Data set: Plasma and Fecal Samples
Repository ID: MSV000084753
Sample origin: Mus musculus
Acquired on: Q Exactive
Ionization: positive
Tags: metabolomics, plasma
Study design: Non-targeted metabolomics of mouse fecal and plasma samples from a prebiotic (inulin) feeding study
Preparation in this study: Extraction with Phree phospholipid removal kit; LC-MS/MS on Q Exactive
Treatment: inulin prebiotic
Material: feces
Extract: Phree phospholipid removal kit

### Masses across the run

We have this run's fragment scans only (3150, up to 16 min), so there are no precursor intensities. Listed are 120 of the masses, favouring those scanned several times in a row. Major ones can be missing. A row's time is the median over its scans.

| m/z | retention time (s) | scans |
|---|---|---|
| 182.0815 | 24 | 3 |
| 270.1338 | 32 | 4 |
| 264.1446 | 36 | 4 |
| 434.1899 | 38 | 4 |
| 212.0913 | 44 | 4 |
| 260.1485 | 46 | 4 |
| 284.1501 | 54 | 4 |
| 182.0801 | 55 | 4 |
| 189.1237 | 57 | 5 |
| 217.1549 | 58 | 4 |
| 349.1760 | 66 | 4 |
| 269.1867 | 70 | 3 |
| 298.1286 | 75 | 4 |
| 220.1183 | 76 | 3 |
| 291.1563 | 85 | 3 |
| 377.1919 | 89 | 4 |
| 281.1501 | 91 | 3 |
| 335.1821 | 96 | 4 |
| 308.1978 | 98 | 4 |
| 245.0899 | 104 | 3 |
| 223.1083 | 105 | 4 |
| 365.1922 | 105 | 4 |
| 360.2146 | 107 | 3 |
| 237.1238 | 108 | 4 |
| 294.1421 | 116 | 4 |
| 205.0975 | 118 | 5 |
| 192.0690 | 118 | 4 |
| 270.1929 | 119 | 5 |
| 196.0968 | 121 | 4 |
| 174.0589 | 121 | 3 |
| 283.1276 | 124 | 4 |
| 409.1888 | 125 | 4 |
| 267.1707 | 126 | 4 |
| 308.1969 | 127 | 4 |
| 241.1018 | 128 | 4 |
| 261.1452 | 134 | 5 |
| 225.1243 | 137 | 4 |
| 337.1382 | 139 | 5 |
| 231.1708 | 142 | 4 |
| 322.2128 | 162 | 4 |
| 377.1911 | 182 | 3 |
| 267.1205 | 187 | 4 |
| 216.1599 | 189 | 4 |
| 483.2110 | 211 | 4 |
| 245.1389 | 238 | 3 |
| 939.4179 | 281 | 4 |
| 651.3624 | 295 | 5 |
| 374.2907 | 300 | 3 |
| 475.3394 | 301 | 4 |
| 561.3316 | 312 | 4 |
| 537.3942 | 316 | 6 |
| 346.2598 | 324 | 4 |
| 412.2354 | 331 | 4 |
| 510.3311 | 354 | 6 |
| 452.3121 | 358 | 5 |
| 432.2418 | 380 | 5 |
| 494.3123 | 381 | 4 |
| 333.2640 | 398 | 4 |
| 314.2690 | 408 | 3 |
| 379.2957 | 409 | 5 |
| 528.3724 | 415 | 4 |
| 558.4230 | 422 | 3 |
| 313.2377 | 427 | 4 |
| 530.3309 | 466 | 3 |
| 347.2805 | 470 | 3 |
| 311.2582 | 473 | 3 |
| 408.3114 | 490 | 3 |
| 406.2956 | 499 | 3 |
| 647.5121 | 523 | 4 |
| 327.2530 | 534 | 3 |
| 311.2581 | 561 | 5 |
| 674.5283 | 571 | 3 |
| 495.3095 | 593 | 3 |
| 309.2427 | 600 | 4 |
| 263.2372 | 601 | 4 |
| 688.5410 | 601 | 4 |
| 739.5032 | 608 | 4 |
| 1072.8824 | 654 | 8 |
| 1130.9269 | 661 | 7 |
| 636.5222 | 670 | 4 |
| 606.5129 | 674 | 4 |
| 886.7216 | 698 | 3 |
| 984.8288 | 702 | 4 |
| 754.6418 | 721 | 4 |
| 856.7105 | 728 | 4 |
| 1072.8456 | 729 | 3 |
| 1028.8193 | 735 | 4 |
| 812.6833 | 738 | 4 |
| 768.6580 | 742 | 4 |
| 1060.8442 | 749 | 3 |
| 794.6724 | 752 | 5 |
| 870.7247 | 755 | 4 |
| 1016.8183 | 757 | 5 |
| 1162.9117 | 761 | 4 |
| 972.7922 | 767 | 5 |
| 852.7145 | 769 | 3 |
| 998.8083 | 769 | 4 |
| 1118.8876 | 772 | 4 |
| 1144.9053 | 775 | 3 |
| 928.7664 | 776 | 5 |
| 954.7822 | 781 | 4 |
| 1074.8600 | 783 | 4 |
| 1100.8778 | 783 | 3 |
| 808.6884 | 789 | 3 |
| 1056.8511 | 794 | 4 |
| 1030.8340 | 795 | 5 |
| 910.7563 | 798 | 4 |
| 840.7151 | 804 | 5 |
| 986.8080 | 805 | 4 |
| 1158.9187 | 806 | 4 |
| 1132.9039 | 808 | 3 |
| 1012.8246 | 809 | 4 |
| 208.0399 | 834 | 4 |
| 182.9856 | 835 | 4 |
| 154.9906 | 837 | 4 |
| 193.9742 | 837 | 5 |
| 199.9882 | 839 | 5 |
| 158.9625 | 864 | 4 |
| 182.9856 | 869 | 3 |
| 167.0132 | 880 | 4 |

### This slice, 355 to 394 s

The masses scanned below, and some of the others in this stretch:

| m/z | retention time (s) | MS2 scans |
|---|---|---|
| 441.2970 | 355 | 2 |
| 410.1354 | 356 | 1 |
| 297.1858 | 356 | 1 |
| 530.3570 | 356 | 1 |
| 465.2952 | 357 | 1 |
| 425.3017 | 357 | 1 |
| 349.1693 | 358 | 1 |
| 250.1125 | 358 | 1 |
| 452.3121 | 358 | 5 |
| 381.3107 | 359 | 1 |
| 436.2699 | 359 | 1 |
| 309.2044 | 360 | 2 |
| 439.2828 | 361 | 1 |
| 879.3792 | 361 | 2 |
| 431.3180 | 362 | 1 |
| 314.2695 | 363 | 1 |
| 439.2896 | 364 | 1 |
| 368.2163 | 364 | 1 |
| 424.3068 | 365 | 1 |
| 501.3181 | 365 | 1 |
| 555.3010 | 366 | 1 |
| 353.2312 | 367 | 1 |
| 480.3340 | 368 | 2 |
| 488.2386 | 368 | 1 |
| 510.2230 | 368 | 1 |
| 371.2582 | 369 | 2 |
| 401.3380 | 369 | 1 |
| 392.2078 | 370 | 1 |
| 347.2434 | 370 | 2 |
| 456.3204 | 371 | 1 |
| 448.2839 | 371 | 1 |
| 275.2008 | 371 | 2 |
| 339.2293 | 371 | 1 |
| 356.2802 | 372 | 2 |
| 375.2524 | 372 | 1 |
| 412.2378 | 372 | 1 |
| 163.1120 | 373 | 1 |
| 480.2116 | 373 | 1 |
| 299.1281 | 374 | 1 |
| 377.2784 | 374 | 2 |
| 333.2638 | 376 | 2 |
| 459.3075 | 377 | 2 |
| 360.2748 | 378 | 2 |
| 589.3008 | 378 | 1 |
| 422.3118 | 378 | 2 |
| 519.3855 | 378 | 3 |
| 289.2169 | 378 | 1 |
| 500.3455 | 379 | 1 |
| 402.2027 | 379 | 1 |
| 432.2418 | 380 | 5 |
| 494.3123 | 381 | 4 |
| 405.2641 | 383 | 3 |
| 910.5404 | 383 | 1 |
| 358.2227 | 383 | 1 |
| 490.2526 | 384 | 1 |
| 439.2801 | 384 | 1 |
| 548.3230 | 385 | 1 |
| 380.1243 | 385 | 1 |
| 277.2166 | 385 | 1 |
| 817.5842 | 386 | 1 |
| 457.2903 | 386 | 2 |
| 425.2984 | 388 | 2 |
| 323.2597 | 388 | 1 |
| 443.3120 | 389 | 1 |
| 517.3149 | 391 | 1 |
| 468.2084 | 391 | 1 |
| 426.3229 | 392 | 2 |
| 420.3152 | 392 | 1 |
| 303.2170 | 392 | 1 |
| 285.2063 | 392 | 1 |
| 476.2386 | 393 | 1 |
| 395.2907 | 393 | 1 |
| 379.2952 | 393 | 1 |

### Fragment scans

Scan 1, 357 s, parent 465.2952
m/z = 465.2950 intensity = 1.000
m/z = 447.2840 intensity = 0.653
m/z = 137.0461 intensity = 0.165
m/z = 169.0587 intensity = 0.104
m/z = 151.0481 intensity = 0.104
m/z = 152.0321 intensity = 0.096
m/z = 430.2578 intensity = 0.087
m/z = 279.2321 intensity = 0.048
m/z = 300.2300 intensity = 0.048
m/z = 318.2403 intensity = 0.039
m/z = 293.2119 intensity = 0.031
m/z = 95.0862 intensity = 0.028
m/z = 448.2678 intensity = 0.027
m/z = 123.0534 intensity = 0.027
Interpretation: Precursor loses H2O to 447.2840, H2O + NH3 to 430.2578. No confident formula. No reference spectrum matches.

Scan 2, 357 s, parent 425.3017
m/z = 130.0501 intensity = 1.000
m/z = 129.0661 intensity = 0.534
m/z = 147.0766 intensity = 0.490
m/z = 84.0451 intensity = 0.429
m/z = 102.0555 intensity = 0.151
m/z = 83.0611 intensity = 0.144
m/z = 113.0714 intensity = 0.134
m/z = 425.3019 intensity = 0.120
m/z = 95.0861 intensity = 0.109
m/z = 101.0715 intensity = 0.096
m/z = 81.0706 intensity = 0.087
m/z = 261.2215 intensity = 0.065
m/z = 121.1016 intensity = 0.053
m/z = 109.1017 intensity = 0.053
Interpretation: Likely formula C23H40N2O5 ([M+H]+, ion C23H41N2O5+). Confidence 0.89. Likely class: Carboxylic acids and derivatives.
Peaks: 425.3019 = precursor; 261.2215 = C18H29O+; 147.0766 = C5H11N2O3+; 130.0501 = C5H8NO3+; 129.0661 = C5H9N2O2+; 121.1016 = C9H13+; 113.0714 = C5H9N2O+; 109.1017 = C8H13+; 102.0555 = C4H8NO2+; 101.0715 = C4H9N2O+; 95.0861 = C7H11+; 84.0451 = C4H6NO+; 83.0611 = C4H7N2+; 81.0706 = C6H9+

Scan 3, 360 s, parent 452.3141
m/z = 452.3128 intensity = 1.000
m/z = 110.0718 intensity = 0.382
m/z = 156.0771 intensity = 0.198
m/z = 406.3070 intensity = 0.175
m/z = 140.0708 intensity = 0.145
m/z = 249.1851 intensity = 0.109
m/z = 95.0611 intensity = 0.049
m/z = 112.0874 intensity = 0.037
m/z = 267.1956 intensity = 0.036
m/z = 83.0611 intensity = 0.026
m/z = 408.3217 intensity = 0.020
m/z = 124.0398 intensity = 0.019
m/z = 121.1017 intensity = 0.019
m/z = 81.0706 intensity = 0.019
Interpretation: Likely formula C24H41N3O5 ([M+H]+, ion C24H42N3O5+). Confidence 0.71.
Peaks: 452.3128 = precursor; 408.3217 = C23H42N3O3+; 406.3070 = C23H40N3O3+; 267.1956 = C16H27O3+; 249.1851 = C16H25O2+; 156.0771 = C6H10N3O2+; 140.0708 = C7H10NO2+; 124.0398 = C6H6NO2+; 121.1017 = C9H13+; 112.0874 = C5H10N3+; 110.0718 = C5H8N3+; 95.0611 = C5H7N2+; 83.0611 = C4H7N2+; 81.0706 = C6H9+
Possible structures for C24H41N3O5 [M+H]+ (probability): O=C(O)CCCCCCCCCCCCCCCCC(=O)NC(Cc1cnc[nH]1)C(=O)O (in silico) (0.22); none of these (0.78)

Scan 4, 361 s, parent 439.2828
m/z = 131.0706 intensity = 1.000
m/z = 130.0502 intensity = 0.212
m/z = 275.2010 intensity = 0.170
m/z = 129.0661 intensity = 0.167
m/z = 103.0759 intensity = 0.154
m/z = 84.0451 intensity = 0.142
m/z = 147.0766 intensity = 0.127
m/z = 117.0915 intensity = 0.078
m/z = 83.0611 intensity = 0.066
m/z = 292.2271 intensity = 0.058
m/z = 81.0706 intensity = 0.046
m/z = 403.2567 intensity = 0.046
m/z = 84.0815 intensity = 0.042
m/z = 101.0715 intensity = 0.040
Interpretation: Low-mass fragments fit 147.0766 C5H11N2O3+, 131.0706 C6H11O3+, 130.0502 C5H8NO3+, 129.0661 C5H9N2O2+, 117.0915 C6H13O2+, 103.0759 C5H11O2+, 84.0451 C4H6NO+, 83.0611 C4H7N2+. Candidate ion formulas, none certain: C23H39N2O6+, score 0.10. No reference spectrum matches.

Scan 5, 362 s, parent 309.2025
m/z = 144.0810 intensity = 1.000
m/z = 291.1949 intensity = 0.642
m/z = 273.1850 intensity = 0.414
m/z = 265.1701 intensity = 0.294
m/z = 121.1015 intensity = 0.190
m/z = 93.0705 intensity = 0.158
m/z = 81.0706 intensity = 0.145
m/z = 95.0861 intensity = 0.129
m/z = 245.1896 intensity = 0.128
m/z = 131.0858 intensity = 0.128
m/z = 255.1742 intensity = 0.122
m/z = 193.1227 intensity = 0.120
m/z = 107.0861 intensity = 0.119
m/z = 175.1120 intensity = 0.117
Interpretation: Low-mass fragments fit 107.0861 C8H11+, 95.0861 C7H11+, 93.0705 C7H9+, 81.0706 C6H9+. No confident formula. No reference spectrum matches.

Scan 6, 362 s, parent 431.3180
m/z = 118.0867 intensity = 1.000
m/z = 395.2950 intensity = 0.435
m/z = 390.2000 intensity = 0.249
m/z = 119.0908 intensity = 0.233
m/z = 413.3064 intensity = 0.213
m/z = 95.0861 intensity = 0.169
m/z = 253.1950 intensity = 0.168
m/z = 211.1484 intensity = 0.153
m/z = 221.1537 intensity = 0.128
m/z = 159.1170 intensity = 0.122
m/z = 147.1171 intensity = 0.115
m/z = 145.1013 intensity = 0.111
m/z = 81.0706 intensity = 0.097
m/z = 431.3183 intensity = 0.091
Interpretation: Best ion formula, uncertain: C27H43O4+. Another ion of the same compound would help confirm this. Confidence 0.80.
Peaks: 431.3183 = precursor; 413.3064 = C27H41O3+; 395.2950 = C27H39O2+; 253.1950 = C19H25+; 221.1537 = C14H21O2+; 211.1484 = C16H19+; 159.1170 = C12H15+; 147.1171 = C11H15+; 145.1013 = C11H13+; 95.0861 = C7H11+; 81.0706 = C6H9+

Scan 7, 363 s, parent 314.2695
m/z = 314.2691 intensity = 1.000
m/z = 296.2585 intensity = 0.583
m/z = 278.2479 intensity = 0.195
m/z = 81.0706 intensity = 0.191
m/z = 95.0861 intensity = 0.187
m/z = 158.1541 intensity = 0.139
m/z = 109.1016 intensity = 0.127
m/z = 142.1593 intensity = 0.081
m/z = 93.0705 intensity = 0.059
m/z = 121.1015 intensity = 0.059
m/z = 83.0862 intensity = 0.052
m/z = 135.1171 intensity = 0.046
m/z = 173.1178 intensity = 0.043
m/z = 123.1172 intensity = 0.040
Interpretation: The ion is C18H36NO3+. Confidence 0.99.
Peaks: 314.2691 = precursor; 296.2585 = C18H34NO2+; 278.2479 = C18H32NO+; 173.1178 = C9H17O3+; 158.1541 = C9H20NO+; 142.1593 = C9H20N+; 135.1171 = C10H15+; 123.1172 = C9H15+; 121.1015 = C9H13+; 109.1016 = C8H13+; 95.0861 = C7H11+; 93.0705 = C7H9+; 83.0862 = C6H11+; 81.0706 = C6H9+

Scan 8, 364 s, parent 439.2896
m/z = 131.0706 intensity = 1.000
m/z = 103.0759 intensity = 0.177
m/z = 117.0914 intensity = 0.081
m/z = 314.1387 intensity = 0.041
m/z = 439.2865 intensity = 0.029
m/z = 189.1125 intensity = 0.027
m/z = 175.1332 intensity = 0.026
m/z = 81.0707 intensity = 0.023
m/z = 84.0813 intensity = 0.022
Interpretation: Likely formula C21H42O9 ([M+H]+, ion C21H43O9+). Confidence 0.86. Likely class: Organooxygen compounds.
Peaks: 439.2865 = precursor; 131.0706 = C6H11O3+; 117.0914 = C6H13O2+; 103.0759 = C5H11O2+
Possible structures for C21H42O9 [M+H]+ (probability): CC(O)COC(C)COC(C)COC(C)COC(C)COC(C)COC(C)C(=O)O (in silico) (0.15); CC(O)COC(C)COC(C)COC(C)COC(C)COC(C)COCCC(=O)O (0.09); none of these (0.76)

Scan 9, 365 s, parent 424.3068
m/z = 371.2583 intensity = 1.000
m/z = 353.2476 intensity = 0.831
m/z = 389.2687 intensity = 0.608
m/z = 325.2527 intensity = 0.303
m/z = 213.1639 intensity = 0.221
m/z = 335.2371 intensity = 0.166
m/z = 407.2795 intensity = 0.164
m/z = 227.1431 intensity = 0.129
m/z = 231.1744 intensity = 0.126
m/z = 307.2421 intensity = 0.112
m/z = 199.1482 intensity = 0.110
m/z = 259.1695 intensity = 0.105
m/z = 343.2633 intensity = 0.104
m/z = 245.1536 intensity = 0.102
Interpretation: Likely 3-alpha-7-beta-12-keto, CC(CCC(=O)O)C1CCC2C3C(O)CC4CC(O)CCC4(C)C3CC(=O)C12C or a close isomer (C24H38O5, [M+NH4]+). Confidence 0.83. Likely class: Steroids and steroid derivatives.
Peaks: 407.2795 = C24H39O5+; 389.2687 = C24H37O4+; 371.2583 = C24H35O3+; 353.2476 = C24H33O2+; 343.2633 = C23H35O2+; 335.2371 = C24H31O+; 325.2527 = C23H33O+; 307.2421 = C23H31+; 231.1744 = C16H23O+; 227.1431 = C16H19O+; 213.1639 = C16H21+; 199.1482 = C15H19+
Possible structures for C24H38O5 [M+NH4]+ (probability): 3-alpha-7-beta-12-keto, CC(CCC(=O)O)C1CCC2C3C(O)CC4CC(O)CCC4(C)C3CC(=O)C12C (0.33); CC(CCC(=O)O)C1CCC2C3C(=O)C(O)C4CC(O)CCC4(C)C3CCC12C (0.05); 3alpha,12beta-Dihydroxy-11-oxo-5beta-cholan-24-oic Acid, CC(CCC(=O)O)C1CCC2C3CCC4CC(O)CCC4(C)C3C(=O)C(O)C12C (0.04); CC(CCC(=O)O)C1CCC2C3OC(=O)CC4CC(O)CCC4(C)C3CCC12C (0.03); CC(CCC(=O)O)C1CC(=O)C2C3CCC4CC(O)CCC4(C)C3CC(O)C12C (0.03); none of these (0.52)

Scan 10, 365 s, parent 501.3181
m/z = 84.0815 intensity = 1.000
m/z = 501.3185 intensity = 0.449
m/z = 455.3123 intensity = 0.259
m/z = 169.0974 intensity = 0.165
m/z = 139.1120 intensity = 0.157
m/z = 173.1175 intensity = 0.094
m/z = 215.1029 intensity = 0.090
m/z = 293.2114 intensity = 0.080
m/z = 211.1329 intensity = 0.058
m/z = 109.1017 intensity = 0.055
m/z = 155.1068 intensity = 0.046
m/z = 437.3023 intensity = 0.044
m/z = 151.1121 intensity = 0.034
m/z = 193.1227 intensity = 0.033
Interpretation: Precursor loses CH2O2 to 455.3123. Candidate ion formulas, none certain: C25H45N2O8+, score 0.89. The first would be C25H44N2O8 as [M+H]+. If C25H45N2O8+: peaks explained: 455.3123 C24H43N2O6+, 437.3023 C24H41N2O5+, 293.2114 C18H29O3+, 215.1029 C9H15N2O4+, 211.1329 C12H19O3+, 173.1175 C9H17O3+, 169.0974 C8H13N2O2+, 155.1068 C9H15O2+, 139.1120 C9H15O+, 109.1017 C8H13+, 84.0815 C5H10N+. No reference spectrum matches.

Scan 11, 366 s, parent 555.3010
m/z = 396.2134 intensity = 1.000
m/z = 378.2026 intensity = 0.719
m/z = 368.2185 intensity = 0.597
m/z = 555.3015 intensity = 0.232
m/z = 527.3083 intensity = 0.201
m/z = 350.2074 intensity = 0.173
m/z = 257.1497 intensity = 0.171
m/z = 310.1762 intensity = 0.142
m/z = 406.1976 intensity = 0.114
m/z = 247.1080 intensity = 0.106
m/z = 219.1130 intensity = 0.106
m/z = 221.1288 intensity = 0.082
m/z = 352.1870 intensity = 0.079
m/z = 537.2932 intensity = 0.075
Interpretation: Precursor loses CO to 527.3083. Candidate ion formulas, none certain: C26H43N4O9+, score 0.10. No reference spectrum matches.

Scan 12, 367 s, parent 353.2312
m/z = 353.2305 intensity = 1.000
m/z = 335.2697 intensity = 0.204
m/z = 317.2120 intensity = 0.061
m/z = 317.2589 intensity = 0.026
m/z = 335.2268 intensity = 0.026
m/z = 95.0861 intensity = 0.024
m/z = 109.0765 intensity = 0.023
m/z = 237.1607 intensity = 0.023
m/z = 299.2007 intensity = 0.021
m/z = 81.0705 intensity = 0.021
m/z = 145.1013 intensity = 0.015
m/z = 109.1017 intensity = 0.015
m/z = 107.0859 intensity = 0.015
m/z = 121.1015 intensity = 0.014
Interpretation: Precursor loses 3 H2O to 299.2007. Low-mass fragments fit 145.1013 C11H13+, 121.1015 C9H13+, 109.1017 C8H13+, 109.0765 C6H9N2+, 107.0859 C8H11+, 95.0861 C7H11+, 81.0705 C6H9+. No confident formula. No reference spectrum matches.

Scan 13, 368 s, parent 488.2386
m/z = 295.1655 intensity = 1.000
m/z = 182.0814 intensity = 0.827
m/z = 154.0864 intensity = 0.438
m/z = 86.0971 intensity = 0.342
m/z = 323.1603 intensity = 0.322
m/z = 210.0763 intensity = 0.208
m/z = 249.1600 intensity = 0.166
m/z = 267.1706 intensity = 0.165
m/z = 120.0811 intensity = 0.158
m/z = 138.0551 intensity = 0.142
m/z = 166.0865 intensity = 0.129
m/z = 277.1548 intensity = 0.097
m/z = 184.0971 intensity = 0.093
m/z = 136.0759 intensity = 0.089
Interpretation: Low-mass fragments fit 120.0811 C8H10N+, 86.0971 C5H12N+. Candidate ion formulas, none certain: C25H34N3O7+, score 0.39. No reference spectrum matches.

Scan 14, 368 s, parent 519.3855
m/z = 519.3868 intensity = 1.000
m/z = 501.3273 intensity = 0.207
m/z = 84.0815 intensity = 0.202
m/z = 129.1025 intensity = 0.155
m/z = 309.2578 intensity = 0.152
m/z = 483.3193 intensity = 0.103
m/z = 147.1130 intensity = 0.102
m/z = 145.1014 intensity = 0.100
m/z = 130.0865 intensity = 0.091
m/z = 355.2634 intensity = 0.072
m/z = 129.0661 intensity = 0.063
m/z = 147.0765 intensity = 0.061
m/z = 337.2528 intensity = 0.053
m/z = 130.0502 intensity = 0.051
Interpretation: Low-mass fragments fit 147.1130 C6H15N2O2+, 147.0765 C5H11N2O3+, 145.1014 C11H13+, 130.0502 C5H8NO3+, 129.1025 C6H13N2O+, 129.0661 C5H9N2O2+, 84.0815 C5H10N+. No confident formula. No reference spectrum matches.

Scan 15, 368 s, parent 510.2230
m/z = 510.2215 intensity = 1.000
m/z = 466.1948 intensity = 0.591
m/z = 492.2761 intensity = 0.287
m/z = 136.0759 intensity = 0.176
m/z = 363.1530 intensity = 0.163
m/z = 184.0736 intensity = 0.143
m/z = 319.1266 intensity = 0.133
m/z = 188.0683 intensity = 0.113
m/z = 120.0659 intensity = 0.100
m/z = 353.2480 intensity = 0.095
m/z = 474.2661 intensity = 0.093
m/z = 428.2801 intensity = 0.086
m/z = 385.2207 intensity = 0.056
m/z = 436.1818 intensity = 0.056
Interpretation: Low-mass fragments fit 120.0659 C4H10NO3+. No confident formula. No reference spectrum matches.

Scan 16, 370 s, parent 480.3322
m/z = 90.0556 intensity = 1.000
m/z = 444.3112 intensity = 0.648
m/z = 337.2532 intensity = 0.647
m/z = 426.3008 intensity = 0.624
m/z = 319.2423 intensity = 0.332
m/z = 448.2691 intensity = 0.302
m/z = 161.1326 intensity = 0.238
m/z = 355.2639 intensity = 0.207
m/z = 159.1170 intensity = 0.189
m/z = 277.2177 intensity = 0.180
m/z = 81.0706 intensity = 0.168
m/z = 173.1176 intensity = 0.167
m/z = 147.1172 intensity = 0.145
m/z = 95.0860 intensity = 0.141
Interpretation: Likely Ala-CA, CC(NC(=O)CCC(C)C1CCC2C3C(O)CC4CC(O)CCC4(C)C3CC(O)C12C)C(=O)O or a close isomer (C27H45NO6, [M+H]+). Confidence 0.87. Likely class: Steroids and steroid derivatives.
Peaks: 444.3112 = C27H42NO4+; 426.3008 = C27H40NO3+; 355.2639 = C24H35O2+; 337.2532 = C24H33O+; 319.2423 = C24H31+; 277.2177 = C18H29O2+; 173.1176 = C9H17O3+; 161.1326 = C12H17+; 159.1170 = C12H15+; 147.1172 = C11H15+; 95.0860 = C7H11+; 90.0556 = C3H8NO2+; 81.0706 = C6H9+
Possible structures for C27H45NO6 [M+H]+ (probability): Ala-CA, CC(NC(=O)CCC(C)C1CCC2C3C(O)CC4CC(O)CCC4(C)C3CC(O)C12C)C(=O)O (0.16); CC(CCC(=O)NCCC(=O)O)C1CCC2C3C(O)CC4CC(O)CCC4(C)C3CC(O)C12C (0.03); none of these (0.81)

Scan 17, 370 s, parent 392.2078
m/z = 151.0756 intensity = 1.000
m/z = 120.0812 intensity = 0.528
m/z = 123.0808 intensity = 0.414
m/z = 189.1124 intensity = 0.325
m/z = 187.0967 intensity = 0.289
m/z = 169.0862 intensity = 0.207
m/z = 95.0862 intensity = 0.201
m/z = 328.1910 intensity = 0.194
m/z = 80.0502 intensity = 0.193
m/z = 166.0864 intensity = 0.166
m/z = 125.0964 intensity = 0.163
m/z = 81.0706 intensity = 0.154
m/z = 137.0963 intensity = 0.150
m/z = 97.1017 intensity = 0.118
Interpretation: Best ion formula, uncertain: C21H30NO6+. Confidence 0.90.
Peaks: 328.1910 = C20H26NO3+; 189.1124 = C9H17O4+; 187.0967 = C9H15O4+; 169.0862 = C9H13O3+; 166.0864 = C9H12NO2+; 151.0756 = C9H11O2+; 137.0963 = C9H13O+; 125.0964 = C8H13O+; 123.0808 = C8H11O+; 120.0812 = C8H10N+; 97.1017 = C7H13+; 95.0862 = C7H11+; 81.0706 = C6H9+; 80.0502 = C5H6N+

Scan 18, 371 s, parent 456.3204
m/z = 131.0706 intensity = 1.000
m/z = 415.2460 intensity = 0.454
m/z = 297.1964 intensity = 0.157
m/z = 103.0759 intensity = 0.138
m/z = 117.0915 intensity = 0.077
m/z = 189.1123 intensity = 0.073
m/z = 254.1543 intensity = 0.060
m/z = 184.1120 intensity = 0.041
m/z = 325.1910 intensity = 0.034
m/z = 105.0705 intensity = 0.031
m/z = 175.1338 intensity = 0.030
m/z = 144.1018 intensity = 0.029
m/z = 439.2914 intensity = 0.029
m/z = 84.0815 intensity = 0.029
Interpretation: Low-mass fragments fit 131.0706 C6H11O3+, 117.0915 C6H13O2+, 103.0759 C5H11O2+. No confident formula. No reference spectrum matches.

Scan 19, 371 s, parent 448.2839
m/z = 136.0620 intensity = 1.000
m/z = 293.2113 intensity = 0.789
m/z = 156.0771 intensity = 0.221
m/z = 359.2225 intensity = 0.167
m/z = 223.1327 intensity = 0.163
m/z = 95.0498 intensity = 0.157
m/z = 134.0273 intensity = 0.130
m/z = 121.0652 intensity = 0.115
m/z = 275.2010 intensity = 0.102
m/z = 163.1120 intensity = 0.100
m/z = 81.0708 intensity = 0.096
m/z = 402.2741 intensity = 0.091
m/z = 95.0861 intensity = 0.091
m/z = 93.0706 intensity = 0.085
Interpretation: Low-mass fragments fit 156.0771 C6H10N3O2+, 121.0652 C8H9O+, 95.0861 C7H11+, 95.0498 C6H7O+, 93.0706 C7H9+, 81.0708 C6H9+. No confident formula. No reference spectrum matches.

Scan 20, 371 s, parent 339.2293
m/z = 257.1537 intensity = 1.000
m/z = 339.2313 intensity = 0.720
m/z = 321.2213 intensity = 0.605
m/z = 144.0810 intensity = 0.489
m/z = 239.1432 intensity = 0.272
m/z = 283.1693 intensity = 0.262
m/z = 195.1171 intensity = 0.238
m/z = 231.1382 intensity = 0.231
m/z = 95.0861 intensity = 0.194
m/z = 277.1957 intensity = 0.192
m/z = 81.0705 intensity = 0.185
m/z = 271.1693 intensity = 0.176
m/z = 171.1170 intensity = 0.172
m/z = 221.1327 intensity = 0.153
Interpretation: Low-mass fragments fit 171.1170 C13H15+, 95.0861 C7H11+, 81.0705 C6H9+. No confident formula. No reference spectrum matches.

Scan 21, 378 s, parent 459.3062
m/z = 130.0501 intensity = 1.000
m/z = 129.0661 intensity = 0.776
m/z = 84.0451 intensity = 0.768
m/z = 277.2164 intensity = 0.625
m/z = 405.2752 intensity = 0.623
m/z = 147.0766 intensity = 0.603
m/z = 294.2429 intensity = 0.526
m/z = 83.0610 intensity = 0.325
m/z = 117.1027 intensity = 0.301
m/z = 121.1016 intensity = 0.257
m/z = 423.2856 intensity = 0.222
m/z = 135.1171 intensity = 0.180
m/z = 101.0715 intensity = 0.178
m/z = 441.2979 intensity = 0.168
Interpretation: Likely formula C23H42N2O7 ([M+H]+, ion C23H43N2O7+). Confidence 0.89.
Peaks: 441.2979 = C23H41N2O6+; 423.2856 = C23H39N2O5+; 405.2752 = C23H37N2O4+; 294.2429 = C18H32NO2+; 277.2164 = C18H29O2+; 147.0766 = C5H11N2O3+; 135.1171 = C10H15+; 130.0501 = C5H8NO3+; 129.0661 = C5H9N2O2+; 121.1016 = C9H13+; 117.1027 = C5H13N2O+; 101.0715 = C4H9N2O+; 84.0451 = C4H6NO+; 83.0610 = C4H7N2+

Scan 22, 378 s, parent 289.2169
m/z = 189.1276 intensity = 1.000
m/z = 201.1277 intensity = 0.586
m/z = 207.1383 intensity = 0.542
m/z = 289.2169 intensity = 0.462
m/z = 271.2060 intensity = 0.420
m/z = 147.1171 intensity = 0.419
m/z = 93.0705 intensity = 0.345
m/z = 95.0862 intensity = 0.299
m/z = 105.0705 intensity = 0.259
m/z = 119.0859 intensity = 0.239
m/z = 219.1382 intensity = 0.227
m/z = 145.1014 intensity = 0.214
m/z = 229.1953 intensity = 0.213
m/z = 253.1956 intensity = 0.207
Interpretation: The ion is C19H29O2+. Confidence 1.00.
Peaks: 289.2169 = precursor; 271.2060 = C19H27O+; 253.1956 = C19H25+; 229.1953 = C17H25+; 219.1382 = C14H19O2+; 207.1383 = C13H19O2+; 201.1277 = C14H17O+; 189.1276 = C13H17O+; 147.1171 = C11H15+; 145.1014 = C11H13+; 119.0859 = C9H11+; 105.0705 = C8H9+; 95.0862 = C7H11+; 93.0705 = C7H9+

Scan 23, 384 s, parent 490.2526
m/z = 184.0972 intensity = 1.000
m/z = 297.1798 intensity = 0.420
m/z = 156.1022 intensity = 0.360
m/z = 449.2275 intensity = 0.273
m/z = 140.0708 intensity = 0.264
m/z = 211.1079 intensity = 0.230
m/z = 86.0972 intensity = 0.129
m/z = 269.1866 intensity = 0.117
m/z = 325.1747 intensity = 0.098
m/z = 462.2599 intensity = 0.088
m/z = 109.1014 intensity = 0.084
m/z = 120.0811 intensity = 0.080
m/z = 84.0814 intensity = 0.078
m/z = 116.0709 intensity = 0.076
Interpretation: Best ion formula, uncertain: C25H36N3O7+. Confidence 0.73.
Peaks: 462.2599 = C24H36N3O6+; 449.2275 = C23H33N2O7+; 269.1866 = C14H25N2O3+; 211.1079 = C10H15N2O3+; 184.0972 = C9H14NO3+; 156.1022 = C8H14NO2+; 140.0708 = C7H10NO2+; 120.0811 = C8H10N+; 116.0709 = C5H10NO2+; 109.1014 = C8H13+; 86.0972 = C5H12N+; 84.0814 = C5H10N+

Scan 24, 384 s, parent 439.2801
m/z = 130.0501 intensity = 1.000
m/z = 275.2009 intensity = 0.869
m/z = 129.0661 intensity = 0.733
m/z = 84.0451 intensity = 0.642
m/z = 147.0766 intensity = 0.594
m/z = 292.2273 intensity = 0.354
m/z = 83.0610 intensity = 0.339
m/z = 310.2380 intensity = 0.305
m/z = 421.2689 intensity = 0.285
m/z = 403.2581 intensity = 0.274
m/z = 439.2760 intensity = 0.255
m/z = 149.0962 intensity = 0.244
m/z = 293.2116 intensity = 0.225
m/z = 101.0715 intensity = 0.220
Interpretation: The ion is C23H39N2O6+. Another ion of the same compound would help confirm this. Confidence 0.95.
Peaks: 421.2689 = C23H37N2O5+; 403.2581 = C23H35N2O4+; 310.2380 = C18H32NO3+; 293.2116 = C18H29O3+; 292.2273 = C18H30NO2+; 275.2009 = C18H27O2+; 149.0962 = C10H13O+; 147.0766 = C5H11N2O3+; 130.0501 = C5H8NO3+; 129.0661 = C5H9N2O2+; 101.0715 = C4H9N2O+; 84.0451 = C4H6NO+; 83.0610 = C4H7N2+

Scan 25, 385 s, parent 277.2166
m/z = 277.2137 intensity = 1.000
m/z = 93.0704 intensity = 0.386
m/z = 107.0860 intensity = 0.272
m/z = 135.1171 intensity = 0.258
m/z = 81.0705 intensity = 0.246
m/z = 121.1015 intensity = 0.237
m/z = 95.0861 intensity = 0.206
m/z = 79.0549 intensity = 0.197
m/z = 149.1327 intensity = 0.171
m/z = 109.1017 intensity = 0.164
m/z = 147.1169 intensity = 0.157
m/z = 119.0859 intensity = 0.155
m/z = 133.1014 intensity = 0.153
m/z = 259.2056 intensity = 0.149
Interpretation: Lipid FA 18:4 (C18H28O2, [M+H]+), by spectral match. Belongs to fatty acid.
Peaks: 277.2137 = precursor; 259.2056 = C18H27O+; 149.1327 = C11H17+; 147.1169 = C11H15+; 135.1171 = C10H15+; 133.1014 = C10H13+; 121.1015 = C9H13+; 119.0859 = C9H11+; 109.1017 = C8H13+; 107.0860 = C8H11+; 95.0861 = C7H11+; 93.0704 = C7H9+; 81.0705 = C6H9+; 79.0549 = C6H7+

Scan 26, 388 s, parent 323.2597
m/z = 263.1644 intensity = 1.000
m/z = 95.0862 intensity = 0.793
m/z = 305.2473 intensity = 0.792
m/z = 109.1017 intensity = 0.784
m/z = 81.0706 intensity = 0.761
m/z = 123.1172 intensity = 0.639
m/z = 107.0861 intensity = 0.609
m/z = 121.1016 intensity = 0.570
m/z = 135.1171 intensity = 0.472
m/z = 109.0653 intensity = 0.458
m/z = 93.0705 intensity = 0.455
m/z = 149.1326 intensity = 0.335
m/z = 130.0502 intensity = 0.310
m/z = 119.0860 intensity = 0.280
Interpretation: Low-mass fragments fit 149.1326 C11H17+, 135.1171 C10H15+, 123.1172 C9H15+, 121.1016 C9H13+, 119.0860 C9H11+, 109.1017 C8H13+, 109.0653 C7H9O+, 107.0861 C8H11+, 95.0862 C7H11+, 93.0705 C7H9+, 81.0706 C6H9+. No confident formula. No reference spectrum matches.

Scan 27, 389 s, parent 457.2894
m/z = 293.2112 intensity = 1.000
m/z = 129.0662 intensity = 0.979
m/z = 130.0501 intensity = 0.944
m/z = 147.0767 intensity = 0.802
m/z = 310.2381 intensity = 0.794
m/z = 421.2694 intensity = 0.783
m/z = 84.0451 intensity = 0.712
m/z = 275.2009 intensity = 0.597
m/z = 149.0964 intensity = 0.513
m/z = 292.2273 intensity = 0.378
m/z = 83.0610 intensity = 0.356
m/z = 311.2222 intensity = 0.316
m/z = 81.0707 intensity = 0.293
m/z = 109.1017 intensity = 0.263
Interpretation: Likely formula C23H40N2O7 ([M+H]+, ion C23H41N2O7+). Confidence 0.96. Likely class: Carboxylic acids and derivatives.
Peaks: 421.2694 = C23H37N2O5+; 311.2222 = C18H31O4+; 310.2381 = C18H32NO3+; 293.2112 = C18H29O3+; 292.2273 = C18H30NO2+; 275.2009 = C18H27O2+; 149.0964 = C10H13O+; 147.0767 = C5H11N2O3+; 130.0501 = C5H8NO3+; 129.0662 = C5H9N2O2+; 109.1017 = C8H13+; 84.0451 = C4H6NO+; 83.0610 = C4H7N2+; 81.0707 = C6H9+

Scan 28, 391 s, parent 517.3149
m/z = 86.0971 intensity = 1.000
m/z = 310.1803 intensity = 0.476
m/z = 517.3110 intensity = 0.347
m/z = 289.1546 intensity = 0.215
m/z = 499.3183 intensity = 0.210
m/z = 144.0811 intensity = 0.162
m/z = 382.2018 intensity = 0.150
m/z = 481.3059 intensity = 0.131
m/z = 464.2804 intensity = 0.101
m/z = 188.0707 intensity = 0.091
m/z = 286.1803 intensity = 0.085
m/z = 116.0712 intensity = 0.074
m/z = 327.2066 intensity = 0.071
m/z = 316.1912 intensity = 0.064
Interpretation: Low-mass fragments fit 144.0811 C10H10N+, 116.0712 C5H10NO2+, 86.0971 C5H12N+. No confident formula. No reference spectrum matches.

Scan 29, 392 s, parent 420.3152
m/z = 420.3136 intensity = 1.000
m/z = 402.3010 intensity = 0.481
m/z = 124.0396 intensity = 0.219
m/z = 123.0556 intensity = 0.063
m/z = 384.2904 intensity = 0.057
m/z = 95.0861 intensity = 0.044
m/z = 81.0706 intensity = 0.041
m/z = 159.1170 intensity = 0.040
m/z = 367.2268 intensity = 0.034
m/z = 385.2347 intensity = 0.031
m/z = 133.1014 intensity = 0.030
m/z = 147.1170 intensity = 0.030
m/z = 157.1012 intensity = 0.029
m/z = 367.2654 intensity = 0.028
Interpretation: Low-mass fragments fit 159.1170 C12H15+, 157.1012 C12H13+, 147.1170 C11H15+, 133.1014 C10H13+, 124.0396 C6H6NO2+, 123.0556 C6H7N2O+, 95.0861 C7H11+, 81.0706 C6H9+. No confident formula. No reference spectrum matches.

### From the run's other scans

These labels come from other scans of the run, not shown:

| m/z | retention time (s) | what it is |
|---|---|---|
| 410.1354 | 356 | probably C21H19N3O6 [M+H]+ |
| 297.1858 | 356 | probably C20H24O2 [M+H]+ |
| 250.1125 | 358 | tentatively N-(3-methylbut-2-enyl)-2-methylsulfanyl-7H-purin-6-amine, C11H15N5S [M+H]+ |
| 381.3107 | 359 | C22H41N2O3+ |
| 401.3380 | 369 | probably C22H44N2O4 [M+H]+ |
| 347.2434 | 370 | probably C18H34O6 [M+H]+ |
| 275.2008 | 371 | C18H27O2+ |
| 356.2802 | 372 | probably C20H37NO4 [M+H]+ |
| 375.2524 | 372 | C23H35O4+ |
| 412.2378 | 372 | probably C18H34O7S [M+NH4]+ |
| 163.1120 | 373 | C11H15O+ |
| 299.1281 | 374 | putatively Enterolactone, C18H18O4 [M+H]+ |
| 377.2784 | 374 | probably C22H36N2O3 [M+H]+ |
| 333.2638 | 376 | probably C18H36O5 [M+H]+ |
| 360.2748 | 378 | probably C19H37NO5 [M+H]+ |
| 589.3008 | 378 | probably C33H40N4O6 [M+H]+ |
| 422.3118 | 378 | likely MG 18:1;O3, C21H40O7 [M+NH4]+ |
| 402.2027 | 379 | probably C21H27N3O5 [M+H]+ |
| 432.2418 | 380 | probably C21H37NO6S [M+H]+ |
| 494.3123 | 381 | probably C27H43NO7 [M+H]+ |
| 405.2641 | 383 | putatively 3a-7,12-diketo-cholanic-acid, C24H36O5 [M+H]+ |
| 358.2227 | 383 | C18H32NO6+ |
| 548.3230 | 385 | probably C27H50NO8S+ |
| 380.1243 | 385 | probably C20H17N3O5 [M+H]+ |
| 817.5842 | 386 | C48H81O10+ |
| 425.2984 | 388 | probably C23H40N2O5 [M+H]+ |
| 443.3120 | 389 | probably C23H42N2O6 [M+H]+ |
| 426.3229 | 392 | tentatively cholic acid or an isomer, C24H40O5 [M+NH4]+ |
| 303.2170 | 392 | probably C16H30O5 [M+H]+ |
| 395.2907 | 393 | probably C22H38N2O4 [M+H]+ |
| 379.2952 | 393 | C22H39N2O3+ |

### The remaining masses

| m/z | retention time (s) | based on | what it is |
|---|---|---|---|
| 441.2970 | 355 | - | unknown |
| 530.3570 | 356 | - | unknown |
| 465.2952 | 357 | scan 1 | unknown |
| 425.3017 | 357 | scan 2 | probably C23H40N2O5 [M+H]+ |
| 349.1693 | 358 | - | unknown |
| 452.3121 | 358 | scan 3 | probably C24H41N3O5 [M+H]+ |
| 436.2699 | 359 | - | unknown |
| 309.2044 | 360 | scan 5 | unknown |
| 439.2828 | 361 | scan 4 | unknown |
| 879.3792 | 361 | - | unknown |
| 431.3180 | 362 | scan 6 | tentatively C27H43O4+ |
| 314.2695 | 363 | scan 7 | C18H36NO3+ |
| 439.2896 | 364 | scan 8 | probably C21H42O9 [M+H]+ |
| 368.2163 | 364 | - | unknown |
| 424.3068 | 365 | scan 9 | likely 3-alpha-7-beta-12-keto or an isomer, C24H38O5 [M+NH4]+ |
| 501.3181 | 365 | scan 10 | unknown |
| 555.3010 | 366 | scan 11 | unknown |
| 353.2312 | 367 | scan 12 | unknown |
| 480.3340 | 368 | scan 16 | likely Ala-CA or an isomer, C27H45NO6 [M+H]+ |
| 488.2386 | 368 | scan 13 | unknown |
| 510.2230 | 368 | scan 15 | unknown |
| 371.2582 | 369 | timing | probably [M+H-2H2O]+ of the molecule that gives 424.3068 (likely 3-alpha-7-beta-12-keto or an isomer) |
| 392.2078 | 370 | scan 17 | tentatively C21H30NO6+ |
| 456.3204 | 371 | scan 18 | unknown |
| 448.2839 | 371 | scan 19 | unknown |
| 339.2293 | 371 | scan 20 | unknown |
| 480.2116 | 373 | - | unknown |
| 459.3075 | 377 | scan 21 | probably C23H42N2O7 [M+H]+ |
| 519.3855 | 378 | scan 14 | unknown |
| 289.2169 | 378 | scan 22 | C19H29O2+ |
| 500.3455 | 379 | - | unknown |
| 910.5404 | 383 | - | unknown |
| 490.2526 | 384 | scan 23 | tentatively C25H36N3O7+ |
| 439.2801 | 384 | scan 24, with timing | probably [M+H-H2O]+ of the molecule that gives 457.2903 (C23H40N2O7) |
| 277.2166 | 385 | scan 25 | putatively FA 18:4, C18H28O2 [M+H]+ |
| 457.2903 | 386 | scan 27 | probably C23H40N2O7 [M+H]+ |
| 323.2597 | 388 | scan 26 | unknown |
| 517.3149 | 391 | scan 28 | unknown |
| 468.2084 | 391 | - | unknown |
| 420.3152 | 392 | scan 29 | unknown |
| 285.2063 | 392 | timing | probably [M+H-H2O]+ of the molecule that gives 303.2170 (C16H30O5) |
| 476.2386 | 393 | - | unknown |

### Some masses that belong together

- At 365 s, 2 masses probably come from one molecule, likely 3-alpha-7-beta-12-keto or an isomer (C24H38O5): 424.3068 [M+NH4]+ and 371.2582 [M+H-2H2O]+.
- At 386 s, 2 masses probably come from one molecule, C23H40N2O7: 457.2903 [M+H]+ and 439.2801 [M+H-H2O]+.
- At 392 s, 2 masses probably come from one molecule, C16H30O5: 303.2170 [M+H]+ and 285.2063 [M+H-H2O]+.